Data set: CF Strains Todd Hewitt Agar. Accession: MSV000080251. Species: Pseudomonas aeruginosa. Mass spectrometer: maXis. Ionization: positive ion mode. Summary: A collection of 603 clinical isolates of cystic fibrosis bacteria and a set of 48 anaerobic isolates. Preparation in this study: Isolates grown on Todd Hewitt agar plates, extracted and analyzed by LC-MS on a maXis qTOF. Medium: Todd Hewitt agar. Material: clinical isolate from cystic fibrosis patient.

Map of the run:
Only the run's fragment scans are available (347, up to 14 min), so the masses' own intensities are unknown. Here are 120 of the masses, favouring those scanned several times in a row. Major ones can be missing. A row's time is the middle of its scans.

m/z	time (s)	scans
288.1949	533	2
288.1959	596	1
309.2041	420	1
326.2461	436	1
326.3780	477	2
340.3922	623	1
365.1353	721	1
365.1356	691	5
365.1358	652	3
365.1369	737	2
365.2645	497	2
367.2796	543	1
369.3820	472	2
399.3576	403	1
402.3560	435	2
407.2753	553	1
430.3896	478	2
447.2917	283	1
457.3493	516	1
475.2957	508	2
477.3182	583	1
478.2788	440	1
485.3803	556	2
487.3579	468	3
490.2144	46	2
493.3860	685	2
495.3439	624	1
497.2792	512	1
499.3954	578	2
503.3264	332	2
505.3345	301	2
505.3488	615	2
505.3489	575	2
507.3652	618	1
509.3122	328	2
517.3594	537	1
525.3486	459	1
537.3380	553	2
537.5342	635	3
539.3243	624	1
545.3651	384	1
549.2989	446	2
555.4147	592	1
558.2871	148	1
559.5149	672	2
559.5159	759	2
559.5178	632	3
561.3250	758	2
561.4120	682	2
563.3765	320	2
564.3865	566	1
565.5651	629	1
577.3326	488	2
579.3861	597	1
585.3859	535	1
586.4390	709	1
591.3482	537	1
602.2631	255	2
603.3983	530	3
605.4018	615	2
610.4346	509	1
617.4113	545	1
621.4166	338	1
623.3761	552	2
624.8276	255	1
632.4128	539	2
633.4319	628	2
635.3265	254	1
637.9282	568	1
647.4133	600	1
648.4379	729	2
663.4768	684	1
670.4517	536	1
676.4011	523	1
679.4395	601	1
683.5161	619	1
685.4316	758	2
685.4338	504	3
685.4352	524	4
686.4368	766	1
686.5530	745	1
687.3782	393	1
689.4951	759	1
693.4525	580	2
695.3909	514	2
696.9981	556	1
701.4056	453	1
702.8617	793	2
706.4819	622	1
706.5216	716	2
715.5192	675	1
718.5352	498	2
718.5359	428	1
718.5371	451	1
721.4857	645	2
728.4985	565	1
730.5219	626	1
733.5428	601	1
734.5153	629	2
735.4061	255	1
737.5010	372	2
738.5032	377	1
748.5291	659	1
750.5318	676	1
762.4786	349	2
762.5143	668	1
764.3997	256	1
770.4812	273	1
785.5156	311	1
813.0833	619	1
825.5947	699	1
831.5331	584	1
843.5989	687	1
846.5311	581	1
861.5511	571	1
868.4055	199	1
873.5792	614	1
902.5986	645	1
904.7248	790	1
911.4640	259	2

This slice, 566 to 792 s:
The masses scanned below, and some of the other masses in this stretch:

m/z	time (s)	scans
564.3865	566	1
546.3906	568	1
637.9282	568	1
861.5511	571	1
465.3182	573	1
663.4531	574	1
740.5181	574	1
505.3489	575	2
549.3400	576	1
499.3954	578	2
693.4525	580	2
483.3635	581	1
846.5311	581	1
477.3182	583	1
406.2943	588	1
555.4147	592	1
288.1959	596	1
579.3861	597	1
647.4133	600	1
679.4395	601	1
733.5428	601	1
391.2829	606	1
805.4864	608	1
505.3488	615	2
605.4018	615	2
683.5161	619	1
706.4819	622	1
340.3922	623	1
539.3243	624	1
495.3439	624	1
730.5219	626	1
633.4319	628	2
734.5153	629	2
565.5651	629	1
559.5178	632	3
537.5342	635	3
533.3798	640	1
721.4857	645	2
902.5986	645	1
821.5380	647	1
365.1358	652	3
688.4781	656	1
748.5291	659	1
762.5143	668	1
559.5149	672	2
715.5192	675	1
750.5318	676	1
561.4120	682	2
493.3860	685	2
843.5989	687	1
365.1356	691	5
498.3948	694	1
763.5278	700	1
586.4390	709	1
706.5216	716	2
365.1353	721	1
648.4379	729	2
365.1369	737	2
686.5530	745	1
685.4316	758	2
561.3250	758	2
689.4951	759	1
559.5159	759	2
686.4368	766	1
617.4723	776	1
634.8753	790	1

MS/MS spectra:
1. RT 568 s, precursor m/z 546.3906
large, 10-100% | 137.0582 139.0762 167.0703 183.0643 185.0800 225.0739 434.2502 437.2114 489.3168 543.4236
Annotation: By mass alone: 139.0762 C8H11O2+.

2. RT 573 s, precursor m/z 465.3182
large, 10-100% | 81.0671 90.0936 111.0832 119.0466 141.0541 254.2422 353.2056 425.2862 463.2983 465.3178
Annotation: Unassigned.

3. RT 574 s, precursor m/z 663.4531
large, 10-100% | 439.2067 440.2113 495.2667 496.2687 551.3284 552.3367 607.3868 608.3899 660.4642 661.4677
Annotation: Assigned ions: 607.3868 C38H56O4P+, 551.3284 C34H48O4P+, 495.2667 C30H40O4P+. Likely formula C42H63O4P ([M+H]+, ion C42H64O4P+). Class: Organic phosphoric acids and derivatives.
Structure candidates for C42H63O4P [M+H]+, most likely first:
Tris(2,4-di-tert-butylphenyl)phosphate, CC(C)(C)c1ccc(OP(=O)(Oc2ccc(C(C)(C)C)cc2C(C)(C)C)Oc2ccc(C(C)(C)C)cc2C(C)(C)C)c(C(C)(C)C)c1 34%
tris(2,6-ditert-butylphenyl) phosphate, CC(C)(C)c1cccc(C(C)(C)C)c1OP(=O)(Oc1c(C(C)(C)C)cccc1C(C)(C)C)Oc1c(C(C)(C)C)cccc1C(C)(C)C 4%
CC(C)(C)c1cc(OP(=O)(Oc2ccc(C(C)(C)C)cc2C(C)(C)C)Oc2ccc(C(C)(C)C)cc2C(C)(C)C)cc(C(C)(C)C)c1 4%
tris(2,5-ditert-butylphenyl) phosphate, CC(C)(C)c1ccc(C(C)(C)C)c(OP(=O)(Oc2cc(C(C)(C)C)ccc2C(C)(C)C)Oc2cc(C(C)(C)C)ccc2C(C)(C)C)c1 4%
not listed 54%

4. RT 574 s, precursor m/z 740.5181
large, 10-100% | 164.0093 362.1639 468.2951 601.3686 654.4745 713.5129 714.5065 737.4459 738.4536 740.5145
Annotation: Ion formula probably C39H76NNaO8P+. A better scan would help confirm this.

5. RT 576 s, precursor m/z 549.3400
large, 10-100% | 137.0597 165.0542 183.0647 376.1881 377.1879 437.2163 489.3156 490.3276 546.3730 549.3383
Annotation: Losses from the precursor: C2H4O2 to 489.3156.

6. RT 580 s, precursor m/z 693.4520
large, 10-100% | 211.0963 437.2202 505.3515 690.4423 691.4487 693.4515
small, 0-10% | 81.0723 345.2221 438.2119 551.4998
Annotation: Unknown.

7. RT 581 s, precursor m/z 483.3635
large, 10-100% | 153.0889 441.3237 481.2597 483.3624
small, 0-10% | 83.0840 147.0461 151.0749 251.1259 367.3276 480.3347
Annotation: Ion formula probably C26H52NaO6+. Another ion of the same compound would help confirm this.

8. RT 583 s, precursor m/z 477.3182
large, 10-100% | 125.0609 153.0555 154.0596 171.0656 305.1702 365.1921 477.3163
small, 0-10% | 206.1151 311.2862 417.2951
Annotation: Losses from the precursor: C2H4O2 to 417.2951.

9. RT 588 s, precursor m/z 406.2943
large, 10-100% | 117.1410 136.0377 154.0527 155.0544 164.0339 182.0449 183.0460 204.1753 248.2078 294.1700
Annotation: Assigned ions: 294.1700 C16H24NO4+, 182.0449 C8H8NO4+, 136.0377 C7H6NO2+. Composition C24H40NO4+; not identified further. Class: Benzene and substituted derivatives.

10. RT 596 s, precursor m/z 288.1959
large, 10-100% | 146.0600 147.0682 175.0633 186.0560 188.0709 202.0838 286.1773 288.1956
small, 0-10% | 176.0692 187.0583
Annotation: Assigned product ions: 188.0709 C11H10NO2+, 146.0600 C9H8NO+. Composition C18H26NO2+; not identified further. Class: Quinolines and derivatives.

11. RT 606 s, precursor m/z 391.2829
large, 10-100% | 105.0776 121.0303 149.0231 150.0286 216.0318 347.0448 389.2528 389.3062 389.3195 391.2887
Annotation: Ion formula probably C24H39O4+. Some main peaks are unassigned, so the spectrum may be mixed.

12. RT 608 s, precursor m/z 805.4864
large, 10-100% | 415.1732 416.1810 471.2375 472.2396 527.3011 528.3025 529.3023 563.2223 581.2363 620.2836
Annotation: No confident match or formula.

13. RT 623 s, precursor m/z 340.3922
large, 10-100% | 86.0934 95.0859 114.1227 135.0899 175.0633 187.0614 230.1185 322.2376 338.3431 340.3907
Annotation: By mass alone: 95.0859 C7H11+.

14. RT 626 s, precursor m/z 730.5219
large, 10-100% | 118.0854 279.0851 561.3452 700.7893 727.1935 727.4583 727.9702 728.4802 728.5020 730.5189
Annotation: By mass alone: 118.0854 C5H12NO2+.

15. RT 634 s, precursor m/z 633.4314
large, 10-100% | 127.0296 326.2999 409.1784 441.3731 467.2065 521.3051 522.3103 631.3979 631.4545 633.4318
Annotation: No annotation.

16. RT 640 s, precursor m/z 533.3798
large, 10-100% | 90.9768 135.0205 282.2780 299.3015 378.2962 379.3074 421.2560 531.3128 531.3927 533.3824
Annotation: Unassigned.

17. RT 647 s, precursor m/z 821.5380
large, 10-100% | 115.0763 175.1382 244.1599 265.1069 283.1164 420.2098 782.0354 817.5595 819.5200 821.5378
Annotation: By mass alone: 115.0763 C6H11O2+.

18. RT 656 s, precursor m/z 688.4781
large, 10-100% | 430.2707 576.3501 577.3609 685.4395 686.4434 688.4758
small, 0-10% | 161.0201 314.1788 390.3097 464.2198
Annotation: Not annotated.

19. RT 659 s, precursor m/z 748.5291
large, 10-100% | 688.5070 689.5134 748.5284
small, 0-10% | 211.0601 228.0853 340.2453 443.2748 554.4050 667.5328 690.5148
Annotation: Losses from the precursor: C2H4O2 to 688.5070. Ion formula probably C41H75NNaO9+. Another ion of the same compound would help confirm this.

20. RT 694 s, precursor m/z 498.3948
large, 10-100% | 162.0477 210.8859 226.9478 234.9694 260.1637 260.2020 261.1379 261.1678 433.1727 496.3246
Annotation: Assigned ions: 260.2020 C17H26NO+, 260.1637 C16H22NO2+. Ion formula probably C32H52NO3+. Some main peaks are unassigned, so the spectrum may be mixed.

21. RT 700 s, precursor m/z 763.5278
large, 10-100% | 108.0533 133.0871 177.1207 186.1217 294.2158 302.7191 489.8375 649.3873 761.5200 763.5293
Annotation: Not annotated.

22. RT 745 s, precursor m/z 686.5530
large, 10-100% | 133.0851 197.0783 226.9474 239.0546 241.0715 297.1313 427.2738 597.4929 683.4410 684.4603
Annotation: Ion formula probably C39H76NO8+. A better scan would help confirm this.

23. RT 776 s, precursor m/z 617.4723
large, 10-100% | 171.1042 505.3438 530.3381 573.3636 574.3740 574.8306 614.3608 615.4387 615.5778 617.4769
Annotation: No annotation.

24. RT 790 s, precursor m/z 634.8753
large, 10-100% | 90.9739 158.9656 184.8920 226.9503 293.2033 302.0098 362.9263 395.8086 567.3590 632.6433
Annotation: Likely salt cluster ion. A better scan would help confirm this.

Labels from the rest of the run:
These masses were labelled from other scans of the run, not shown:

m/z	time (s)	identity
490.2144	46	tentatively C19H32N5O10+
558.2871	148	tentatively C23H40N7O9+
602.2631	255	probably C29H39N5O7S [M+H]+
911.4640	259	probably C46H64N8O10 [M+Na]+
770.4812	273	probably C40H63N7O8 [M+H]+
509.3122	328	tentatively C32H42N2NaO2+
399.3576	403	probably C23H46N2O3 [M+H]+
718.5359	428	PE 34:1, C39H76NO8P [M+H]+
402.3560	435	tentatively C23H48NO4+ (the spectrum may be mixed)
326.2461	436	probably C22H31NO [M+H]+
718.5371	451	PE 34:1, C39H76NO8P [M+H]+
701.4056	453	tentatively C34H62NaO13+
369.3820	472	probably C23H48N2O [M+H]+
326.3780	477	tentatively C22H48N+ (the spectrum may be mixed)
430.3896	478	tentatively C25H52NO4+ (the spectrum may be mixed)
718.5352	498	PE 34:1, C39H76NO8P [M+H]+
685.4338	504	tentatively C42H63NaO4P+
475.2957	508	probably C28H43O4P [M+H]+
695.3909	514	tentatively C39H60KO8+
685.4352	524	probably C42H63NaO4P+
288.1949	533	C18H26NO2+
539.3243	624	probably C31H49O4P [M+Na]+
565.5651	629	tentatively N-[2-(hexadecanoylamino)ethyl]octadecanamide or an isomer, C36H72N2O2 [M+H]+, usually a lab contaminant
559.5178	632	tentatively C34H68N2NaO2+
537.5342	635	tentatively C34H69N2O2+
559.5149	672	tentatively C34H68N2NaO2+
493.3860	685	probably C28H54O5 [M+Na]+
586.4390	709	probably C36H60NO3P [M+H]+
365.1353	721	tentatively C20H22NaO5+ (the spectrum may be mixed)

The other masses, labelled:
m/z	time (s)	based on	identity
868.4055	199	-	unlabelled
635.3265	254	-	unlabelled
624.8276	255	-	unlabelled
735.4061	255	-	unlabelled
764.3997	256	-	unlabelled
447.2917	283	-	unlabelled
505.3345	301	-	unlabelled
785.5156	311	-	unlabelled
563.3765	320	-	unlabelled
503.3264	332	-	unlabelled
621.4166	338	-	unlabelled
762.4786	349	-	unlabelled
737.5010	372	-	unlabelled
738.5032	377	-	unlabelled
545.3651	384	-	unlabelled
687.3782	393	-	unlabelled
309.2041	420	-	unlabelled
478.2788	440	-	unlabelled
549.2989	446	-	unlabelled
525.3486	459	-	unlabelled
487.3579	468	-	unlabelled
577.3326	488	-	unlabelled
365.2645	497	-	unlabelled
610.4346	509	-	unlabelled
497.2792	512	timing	probably [M+Na]+ of the molecule that gives 475.2957 (C28H43O4P)
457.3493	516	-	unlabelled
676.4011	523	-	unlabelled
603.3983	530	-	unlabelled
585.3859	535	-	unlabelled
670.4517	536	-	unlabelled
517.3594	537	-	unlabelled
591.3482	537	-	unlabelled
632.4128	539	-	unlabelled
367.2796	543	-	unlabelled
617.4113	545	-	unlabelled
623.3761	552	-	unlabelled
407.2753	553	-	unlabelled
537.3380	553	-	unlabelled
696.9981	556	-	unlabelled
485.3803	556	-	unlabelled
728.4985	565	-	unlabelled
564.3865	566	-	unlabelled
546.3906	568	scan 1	unlabelled
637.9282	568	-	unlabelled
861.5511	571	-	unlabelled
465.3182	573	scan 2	unlabelled
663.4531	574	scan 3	probably C42H63O4P [M+H]+
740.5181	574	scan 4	tentatively C39H76NNaO8P+
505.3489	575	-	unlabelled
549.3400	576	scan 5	unlabelled
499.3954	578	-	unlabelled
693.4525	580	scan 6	unlabelled
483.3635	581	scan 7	tentatively C26H52NaO6+
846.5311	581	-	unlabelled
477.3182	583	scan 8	unlabelled
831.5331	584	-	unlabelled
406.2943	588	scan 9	C24H40NO4+
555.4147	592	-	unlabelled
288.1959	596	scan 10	C18H26NO2+
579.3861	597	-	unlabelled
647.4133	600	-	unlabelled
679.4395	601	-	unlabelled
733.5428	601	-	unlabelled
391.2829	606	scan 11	tentatively C24H39O4+ (the spectrum may be mixed)
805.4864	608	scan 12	unlabelled
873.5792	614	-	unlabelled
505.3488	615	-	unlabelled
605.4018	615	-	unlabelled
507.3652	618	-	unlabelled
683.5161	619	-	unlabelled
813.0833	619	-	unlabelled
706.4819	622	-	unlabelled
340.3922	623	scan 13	unlabelled
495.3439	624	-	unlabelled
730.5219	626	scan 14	unlabelled
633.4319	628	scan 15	unlabelled
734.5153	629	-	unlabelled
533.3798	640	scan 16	unlabelled
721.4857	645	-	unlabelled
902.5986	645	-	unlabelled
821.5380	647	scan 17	unlabelled
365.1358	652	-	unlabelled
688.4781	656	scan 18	unlabelled
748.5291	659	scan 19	tentatively C41H75NNaO9+
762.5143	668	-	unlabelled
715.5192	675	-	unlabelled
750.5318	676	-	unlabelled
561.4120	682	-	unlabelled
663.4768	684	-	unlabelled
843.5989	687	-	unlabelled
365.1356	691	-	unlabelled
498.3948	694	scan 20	tentatively C32H52NO3+ (the spectrum may be mixed)
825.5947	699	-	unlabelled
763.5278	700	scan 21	unlabelled
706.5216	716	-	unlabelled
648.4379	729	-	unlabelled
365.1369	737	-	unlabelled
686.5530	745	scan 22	tentatively C39H76NO8+
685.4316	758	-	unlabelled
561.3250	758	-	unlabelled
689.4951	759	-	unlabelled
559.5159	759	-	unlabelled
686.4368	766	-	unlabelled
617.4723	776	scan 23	unlabelled
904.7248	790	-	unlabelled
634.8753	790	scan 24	probably a salt cluster ion
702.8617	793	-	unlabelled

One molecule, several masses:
- At 508 s, 2 masses probably come from one molecule, C28H43O4P: 475.2957 [M+H]+ and 497.2792 [M+Na]+.